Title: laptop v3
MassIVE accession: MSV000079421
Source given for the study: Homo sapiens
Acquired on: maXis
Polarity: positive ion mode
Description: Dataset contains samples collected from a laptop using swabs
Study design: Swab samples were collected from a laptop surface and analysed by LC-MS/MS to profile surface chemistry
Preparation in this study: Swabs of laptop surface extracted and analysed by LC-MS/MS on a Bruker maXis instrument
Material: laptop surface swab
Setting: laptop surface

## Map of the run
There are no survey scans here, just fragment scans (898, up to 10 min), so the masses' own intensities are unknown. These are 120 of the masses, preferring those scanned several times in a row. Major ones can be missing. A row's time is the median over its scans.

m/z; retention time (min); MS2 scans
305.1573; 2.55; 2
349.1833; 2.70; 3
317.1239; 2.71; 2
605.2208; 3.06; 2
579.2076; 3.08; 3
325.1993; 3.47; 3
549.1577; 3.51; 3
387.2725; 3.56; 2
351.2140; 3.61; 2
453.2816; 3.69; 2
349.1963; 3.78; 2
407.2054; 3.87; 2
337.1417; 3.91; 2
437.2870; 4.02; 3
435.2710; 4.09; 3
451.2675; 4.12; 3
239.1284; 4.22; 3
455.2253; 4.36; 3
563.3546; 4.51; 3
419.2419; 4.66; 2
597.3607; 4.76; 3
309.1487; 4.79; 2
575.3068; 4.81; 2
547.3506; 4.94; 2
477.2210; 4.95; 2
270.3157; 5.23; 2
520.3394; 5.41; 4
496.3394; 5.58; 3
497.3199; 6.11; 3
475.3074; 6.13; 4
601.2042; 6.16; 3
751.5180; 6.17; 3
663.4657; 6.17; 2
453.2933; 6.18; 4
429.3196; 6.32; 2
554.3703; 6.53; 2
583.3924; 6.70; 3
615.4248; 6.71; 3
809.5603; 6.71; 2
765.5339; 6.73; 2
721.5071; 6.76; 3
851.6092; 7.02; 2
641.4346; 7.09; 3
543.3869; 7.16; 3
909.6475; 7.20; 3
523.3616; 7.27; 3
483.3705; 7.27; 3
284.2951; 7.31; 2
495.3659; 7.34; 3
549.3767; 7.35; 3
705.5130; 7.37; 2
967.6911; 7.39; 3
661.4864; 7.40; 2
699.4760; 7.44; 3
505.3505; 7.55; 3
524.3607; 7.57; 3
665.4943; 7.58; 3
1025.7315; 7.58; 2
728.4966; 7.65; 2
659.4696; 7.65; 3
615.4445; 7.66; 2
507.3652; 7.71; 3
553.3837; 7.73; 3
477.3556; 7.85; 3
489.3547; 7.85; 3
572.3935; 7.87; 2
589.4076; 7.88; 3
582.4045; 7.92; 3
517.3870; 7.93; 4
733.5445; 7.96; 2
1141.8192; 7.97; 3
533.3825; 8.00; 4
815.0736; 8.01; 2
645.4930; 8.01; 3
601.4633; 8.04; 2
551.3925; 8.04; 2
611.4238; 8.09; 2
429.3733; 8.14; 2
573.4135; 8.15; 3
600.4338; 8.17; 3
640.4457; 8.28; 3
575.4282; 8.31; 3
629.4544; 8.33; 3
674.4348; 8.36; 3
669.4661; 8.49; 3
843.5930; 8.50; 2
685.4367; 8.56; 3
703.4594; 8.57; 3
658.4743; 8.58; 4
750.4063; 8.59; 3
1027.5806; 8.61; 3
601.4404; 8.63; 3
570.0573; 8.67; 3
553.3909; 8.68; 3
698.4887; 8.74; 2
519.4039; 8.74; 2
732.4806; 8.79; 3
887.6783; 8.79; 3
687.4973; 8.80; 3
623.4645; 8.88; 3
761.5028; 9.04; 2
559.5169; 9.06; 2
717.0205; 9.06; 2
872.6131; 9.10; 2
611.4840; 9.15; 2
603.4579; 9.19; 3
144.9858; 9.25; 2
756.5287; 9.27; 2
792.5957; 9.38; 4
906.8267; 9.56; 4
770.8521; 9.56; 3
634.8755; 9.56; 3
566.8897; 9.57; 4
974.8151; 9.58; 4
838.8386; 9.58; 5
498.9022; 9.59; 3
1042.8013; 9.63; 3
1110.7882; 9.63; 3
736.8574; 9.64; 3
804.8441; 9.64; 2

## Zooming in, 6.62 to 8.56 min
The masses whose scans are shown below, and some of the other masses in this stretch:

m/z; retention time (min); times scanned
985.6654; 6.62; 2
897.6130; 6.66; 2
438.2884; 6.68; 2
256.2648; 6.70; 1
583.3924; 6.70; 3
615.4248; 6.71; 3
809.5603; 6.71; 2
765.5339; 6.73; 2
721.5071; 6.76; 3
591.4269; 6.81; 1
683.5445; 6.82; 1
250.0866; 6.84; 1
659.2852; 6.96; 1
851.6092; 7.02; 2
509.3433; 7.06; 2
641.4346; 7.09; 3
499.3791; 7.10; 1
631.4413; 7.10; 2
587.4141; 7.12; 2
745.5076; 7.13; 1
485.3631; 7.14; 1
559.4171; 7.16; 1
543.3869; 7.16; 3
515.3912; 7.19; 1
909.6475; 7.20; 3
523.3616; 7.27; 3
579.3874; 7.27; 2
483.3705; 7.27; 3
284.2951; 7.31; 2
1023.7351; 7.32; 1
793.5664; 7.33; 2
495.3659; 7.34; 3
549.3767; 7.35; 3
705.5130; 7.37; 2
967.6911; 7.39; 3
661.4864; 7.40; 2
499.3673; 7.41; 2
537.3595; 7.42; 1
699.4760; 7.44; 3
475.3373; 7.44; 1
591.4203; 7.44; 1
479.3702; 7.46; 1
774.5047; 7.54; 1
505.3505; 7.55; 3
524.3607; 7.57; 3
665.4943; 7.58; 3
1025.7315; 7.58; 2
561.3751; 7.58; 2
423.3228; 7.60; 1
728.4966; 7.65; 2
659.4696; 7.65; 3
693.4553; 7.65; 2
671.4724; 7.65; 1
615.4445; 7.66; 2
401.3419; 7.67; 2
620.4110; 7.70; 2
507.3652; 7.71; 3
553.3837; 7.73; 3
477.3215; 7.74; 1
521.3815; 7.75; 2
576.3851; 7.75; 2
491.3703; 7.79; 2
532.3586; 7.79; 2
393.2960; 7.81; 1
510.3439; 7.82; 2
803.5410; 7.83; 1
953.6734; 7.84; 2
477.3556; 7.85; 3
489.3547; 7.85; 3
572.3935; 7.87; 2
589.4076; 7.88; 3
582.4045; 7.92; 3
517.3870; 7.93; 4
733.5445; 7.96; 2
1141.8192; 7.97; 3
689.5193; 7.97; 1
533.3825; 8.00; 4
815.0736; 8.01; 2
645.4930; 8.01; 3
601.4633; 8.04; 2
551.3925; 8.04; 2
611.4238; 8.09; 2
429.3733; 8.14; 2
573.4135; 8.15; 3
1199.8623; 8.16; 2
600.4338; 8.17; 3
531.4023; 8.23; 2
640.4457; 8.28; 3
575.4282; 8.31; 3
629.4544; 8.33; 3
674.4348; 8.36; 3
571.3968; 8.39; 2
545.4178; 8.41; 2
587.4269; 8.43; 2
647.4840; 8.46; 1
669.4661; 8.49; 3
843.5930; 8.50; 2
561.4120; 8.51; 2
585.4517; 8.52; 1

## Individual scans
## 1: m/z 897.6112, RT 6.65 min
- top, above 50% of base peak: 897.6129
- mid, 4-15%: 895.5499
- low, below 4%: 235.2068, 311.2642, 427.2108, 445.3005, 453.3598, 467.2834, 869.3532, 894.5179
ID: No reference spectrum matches. No formula scored well.

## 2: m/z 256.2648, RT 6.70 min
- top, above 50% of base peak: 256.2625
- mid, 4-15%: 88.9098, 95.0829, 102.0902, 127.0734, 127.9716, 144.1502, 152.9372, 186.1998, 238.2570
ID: Ion formula probably C16H34NO+. A better scan would help confirm this.

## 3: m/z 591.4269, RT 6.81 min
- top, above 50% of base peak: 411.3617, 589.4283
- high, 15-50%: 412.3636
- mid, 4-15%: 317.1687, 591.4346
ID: Ion formula probably C35H59O7+. Some main peaks are unassigned, so the spectrum may be mixed.

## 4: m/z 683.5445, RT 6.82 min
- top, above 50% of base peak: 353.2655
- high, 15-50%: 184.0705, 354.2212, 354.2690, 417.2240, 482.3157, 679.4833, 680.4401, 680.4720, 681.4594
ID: Composition C38H76NaO8+; not identified further. A better scan would help confirm this. Some main peaks are unassigned, so the spectrum may be mixed.

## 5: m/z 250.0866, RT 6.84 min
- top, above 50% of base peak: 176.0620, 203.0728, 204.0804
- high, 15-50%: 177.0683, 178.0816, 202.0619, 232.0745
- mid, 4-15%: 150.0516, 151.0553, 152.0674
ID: Likely formula C16H11NO2 ([M+H]+, ion C16H12NO2+). A better scan would help confirm this. Confidence 0.79.
Peak formulas, by exact mass: 176.0620 C14H8+•; 203.0728 C15H9N+•; 204.0804 C15H10N+ (CH2O2 lost); 232.0745 C16H10NO+ (H2O lost)
Structure candidates for C16H11NO2 [M+H]+, most likely first: 2-Cyano-3,3-diphenylacrylic acid, N#CC(C(=O)O)=C(c1ccccc1)c1ccccc1 (0.18); none of these (0.82)

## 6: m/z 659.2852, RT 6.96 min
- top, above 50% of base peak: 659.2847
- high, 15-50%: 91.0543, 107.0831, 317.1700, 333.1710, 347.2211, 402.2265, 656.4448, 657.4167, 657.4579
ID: Ion formula probably C33H50NaO8P2+. Another ion of the same compound would help confirm this.

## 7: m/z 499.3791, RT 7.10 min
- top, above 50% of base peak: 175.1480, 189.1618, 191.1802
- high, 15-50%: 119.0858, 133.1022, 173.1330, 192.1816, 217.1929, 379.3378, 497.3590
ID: Composition C32H51O4+; not identified further. A better scan would help confirm this.

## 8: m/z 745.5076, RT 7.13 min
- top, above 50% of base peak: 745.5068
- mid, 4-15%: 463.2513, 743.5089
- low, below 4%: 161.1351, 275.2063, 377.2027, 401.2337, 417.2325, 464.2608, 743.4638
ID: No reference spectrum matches. No formula scored well.

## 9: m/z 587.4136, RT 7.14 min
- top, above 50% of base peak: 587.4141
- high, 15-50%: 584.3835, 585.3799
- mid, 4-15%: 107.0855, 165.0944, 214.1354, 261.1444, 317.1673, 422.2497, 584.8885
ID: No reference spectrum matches. No formula scored well. Low-mass fragments fit 107.0855 C8H11+.

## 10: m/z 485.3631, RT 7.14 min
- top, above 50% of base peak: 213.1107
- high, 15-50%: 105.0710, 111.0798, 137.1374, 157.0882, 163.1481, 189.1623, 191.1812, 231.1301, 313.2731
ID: Ion formula probably C31H49O4+.

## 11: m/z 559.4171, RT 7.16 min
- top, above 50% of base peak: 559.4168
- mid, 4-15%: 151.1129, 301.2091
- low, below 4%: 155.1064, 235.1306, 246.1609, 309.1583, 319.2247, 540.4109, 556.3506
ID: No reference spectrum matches. No formula scored well.

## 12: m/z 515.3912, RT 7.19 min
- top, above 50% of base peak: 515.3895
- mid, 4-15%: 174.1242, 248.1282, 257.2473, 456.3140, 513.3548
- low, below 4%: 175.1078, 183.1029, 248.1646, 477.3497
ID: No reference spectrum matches. No formula scored well.

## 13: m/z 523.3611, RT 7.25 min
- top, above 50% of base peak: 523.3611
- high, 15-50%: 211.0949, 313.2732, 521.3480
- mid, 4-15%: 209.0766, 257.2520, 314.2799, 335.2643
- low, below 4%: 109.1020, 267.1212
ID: Ion formula probably C28H52NaO7+.
Peak formulas, by exact mass: 109.1020 C8H13+; 211.0949 C9H16NaO4+; 313.2732 C19H37O3+; 523.3611 C28H52NaO7+ (precursor)

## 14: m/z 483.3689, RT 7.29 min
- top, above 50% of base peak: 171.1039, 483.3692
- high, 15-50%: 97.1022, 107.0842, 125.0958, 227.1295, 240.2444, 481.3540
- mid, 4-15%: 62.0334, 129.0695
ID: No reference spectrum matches. No formula scored well. Low-mass fragments fit 129.0695 C10H9+.

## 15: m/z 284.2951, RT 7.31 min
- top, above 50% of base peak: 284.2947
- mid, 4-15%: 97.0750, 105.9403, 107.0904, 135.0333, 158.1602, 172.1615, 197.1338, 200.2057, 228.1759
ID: Ion formula probably C18H38NO+. A better scan would help confirm this.

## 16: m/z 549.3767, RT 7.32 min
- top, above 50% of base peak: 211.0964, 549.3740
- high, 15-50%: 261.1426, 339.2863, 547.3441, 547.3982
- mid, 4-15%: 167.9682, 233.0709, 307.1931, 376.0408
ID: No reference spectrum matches. No formula scored well.

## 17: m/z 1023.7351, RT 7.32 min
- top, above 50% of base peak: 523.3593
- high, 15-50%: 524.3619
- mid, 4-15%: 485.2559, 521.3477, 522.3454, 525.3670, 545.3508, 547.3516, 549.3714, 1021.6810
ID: Ion formula probably C56H104NaO14+. A better scan would help confirm this. Some main peaks are unassigned, so the spectrum may be mixed.

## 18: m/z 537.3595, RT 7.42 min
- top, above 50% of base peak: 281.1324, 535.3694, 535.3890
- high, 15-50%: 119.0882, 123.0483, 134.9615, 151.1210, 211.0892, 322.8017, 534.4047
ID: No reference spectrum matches. No formula scored well.

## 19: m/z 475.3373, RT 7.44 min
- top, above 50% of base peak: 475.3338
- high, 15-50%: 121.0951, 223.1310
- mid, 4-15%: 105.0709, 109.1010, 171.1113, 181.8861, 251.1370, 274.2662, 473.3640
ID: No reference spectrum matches. No formula scored well. Low-mass fragments fit 109.1010 C8H13+.

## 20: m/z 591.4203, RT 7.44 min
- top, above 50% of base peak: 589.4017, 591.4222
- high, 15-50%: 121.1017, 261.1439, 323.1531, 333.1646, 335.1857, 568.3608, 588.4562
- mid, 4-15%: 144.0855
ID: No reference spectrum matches. No formula scored well. Low-mass fragments fit 121.1017 C9H13+.

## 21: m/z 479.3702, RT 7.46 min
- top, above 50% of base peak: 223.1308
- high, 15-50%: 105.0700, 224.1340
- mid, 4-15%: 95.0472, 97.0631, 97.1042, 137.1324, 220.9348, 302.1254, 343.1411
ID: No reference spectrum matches. No formula scored well. Low-mass fragments fit 137.1324 C10H17+, 105.0700 C8H9+.

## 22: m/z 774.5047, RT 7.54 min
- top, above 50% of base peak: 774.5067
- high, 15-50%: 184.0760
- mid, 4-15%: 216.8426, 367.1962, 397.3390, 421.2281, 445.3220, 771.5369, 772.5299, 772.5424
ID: A weak lead: PC 36:7;O, C44H74NO9P, [M+H-H2O]+.

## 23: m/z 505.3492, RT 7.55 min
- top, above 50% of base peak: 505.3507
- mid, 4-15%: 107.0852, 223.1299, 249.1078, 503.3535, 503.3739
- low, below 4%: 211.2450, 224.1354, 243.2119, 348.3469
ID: Ion formula probably C30H49O6+. A better scan would help confirm this.

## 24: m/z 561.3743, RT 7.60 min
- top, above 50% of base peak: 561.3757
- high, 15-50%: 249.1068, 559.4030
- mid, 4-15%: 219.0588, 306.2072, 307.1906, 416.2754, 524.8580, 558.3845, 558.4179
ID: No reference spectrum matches. No formula scored well.

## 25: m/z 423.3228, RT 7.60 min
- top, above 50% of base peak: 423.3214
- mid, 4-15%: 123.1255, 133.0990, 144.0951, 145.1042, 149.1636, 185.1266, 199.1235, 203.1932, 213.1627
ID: Ion formula probably C27H44NaO2+. Another ion of the same compound would help confirm this.

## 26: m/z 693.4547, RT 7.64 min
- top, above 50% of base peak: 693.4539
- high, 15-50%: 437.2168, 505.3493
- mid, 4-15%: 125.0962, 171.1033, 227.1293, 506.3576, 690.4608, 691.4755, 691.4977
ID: Composition C37H66NaO10+; not identified further. A better scan would help confirm this.

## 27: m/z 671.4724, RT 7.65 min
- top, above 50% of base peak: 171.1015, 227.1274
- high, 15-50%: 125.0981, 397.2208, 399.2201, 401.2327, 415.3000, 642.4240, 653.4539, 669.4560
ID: Composition C37H67O10+; not identified further. A better scan would help confirm this.

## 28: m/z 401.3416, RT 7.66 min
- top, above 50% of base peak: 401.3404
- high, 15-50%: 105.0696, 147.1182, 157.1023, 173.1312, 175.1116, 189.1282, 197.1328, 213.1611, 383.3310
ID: Composition C27H45O2+; not identified further. A better scan would help confirm this.

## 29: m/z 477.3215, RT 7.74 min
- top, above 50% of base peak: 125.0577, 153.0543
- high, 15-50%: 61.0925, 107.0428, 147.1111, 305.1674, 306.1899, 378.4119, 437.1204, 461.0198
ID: Ion formula probably C28H45O6+. A better scan would help confirm this.

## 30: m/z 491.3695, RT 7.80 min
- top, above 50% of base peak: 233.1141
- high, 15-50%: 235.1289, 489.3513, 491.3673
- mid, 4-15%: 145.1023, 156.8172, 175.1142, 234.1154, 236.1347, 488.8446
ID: Ion formula probably C30H51O5+. A better scan would help confirm this. Some main peaks are unassigned, so the spectrum may be mixed.

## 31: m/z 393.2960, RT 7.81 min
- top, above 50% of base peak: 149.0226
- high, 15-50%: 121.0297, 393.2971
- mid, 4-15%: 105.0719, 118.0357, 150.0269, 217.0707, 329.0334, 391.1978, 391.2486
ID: Ion formula probably C22H42NaO4+. Another ion of the same compound would help confirm this.

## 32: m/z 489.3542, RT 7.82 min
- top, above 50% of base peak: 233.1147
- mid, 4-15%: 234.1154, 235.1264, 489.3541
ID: Ion formula probably C30H49O5+. A better scan would help confirm this. Some main peaks are unassigned, so the spectrum may be mixed.

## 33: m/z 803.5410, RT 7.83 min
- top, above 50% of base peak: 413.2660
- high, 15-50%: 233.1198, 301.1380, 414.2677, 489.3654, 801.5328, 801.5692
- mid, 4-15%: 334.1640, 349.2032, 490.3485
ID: Ion formula probably C48H76NaO8+. A better scan would help confirm this.

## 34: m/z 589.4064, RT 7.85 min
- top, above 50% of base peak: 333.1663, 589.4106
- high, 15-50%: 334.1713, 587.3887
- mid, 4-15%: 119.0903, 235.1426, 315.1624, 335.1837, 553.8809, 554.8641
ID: Ion formula probably C35H57O7+. A better scan would help confirm this.

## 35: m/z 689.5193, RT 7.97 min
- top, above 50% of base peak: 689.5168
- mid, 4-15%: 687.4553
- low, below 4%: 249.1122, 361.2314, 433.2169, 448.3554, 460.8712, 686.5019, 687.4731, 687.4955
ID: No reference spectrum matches. No formula scored well.

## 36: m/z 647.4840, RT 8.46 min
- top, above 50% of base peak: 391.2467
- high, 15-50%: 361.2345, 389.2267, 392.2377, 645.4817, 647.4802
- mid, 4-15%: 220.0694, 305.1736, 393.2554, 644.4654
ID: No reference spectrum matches. No formula scored well.

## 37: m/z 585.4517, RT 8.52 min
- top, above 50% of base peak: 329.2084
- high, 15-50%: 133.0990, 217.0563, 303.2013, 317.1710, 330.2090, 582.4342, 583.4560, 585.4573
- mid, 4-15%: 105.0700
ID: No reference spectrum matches. No formula scored well. Low-mass fragments fit 105.0700 C8H9+.

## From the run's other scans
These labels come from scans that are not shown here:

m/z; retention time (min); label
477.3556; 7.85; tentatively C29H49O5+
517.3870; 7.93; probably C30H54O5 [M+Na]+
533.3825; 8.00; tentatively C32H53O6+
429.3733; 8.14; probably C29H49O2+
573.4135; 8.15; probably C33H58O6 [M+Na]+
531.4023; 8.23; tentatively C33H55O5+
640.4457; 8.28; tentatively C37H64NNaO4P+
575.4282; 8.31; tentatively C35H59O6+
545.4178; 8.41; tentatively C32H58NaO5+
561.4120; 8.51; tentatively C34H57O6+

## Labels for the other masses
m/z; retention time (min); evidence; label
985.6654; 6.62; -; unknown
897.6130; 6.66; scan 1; unknown
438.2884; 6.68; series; probably an ethoxylated polymer, one of a series 44.026 Da apart in neutral mass
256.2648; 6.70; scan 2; tentatively C16H34NO+
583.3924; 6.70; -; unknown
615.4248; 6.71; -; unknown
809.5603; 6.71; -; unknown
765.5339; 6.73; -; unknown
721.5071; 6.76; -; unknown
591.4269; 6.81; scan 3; tentatively C35H59O7+ (the spectrum may be mixed)
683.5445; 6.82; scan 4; probably C38H76NaO8+ (the spectrum may be mixed)
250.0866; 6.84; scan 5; probably C16H11NO2 [M+H]+
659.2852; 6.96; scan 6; tentatively C33H50NaO8P2+
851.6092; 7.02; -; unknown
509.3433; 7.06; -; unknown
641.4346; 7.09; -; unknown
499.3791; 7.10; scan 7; probably C32H51O4+
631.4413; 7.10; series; probably an ethoxylated polymer, one of a series 44.026 Da apart in neutral mass
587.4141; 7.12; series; probably an ethoxylated polymer, one of a series 44.026 Da apart in neutral mass
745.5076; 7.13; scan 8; unknown
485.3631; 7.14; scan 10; tentatively C31H49O4+
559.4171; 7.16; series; probably an ethoxylated polymer, one of a series 44.026 Da apart in neutral mass
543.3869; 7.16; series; probably an ethoxylated polymer, one of a series 44.026 Da apart in neutral mass
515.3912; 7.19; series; probably an ethoxylated polymer, one of a series 44.026 Da apart in neutral mass
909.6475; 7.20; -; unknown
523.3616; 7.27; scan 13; tentatively C28H52NaO7+
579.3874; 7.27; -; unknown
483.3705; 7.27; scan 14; unknown
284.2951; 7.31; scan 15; tentatively C18H38NO+
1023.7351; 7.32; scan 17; tentatively C56H104NaO14+ (the spectrum may be mixed)
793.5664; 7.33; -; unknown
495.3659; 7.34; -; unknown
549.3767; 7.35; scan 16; unknown
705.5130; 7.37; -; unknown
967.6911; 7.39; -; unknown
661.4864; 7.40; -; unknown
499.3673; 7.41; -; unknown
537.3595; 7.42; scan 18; unknown
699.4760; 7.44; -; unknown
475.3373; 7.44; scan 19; unknown
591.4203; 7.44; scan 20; unknown
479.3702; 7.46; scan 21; unknown
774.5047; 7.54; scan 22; tentatively PC 36:7;O, C44H74NO9P [M+H-H2O]+, though it lies in a PEG-type series
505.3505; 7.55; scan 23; tentatively C30H49O6+
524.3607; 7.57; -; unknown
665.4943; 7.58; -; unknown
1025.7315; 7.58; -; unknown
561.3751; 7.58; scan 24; unknown
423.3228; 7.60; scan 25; tentatively C27H44NaO2+
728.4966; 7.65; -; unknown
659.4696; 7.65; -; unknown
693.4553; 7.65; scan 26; probably C37H66NaO10+
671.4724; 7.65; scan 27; probably C37H67O10+
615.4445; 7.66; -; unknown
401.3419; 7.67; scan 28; probably C27H45O2+
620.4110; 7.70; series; probably an ethoxylated polymer, one of a series 44.026 Da apart in neutral mass
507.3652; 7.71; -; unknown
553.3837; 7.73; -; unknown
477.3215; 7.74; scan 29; tentatively C28H45O6+
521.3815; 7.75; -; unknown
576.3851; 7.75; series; probably an ethoxylated polymer, one of a series 44.026 Da apart in neutral mass
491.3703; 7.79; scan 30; tentatively C30H51O5+ (the spectrum may be mixed)
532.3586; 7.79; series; probably an ethoxylated polymer, one of a series 44.026 Da apart in neutral mass
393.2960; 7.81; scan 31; tentatively C22H42NaO4+
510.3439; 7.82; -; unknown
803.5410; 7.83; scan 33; tentatively C48H76NaO8+
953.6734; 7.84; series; probably an ethoxylated polymer, one of a series 44.026 Da apart in neutral mass
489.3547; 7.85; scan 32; tentatively C30H49O5+ (the spectrum may be mixed)
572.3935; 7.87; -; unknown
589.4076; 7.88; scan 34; tentatively C35H57O7+
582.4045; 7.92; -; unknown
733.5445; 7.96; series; probably an ethoxylated polymer, one of a series 44.026 Da apart in neutral mass
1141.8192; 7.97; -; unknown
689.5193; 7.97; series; probably an ethoxylated polymer, one of a series 44.026 Da apart in neutral mass
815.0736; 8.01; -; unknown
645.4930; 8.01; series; probably an ethoxylated polymer, one of a series 44.026 Da apart in neutral mass
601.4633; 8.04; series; probably an ethoxylated polymer, one of a series 44.026 Da apart in neutral mass
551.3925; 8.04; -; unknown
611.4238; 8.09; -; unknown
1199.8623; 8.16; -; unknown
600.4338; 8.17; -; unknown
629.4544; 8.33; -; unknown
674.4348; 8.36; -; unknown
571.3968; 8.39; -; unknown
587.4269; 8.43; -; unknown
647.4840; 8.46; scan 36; unknown
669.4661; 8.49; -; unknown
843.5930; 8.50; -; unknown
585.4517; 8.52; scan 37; unknown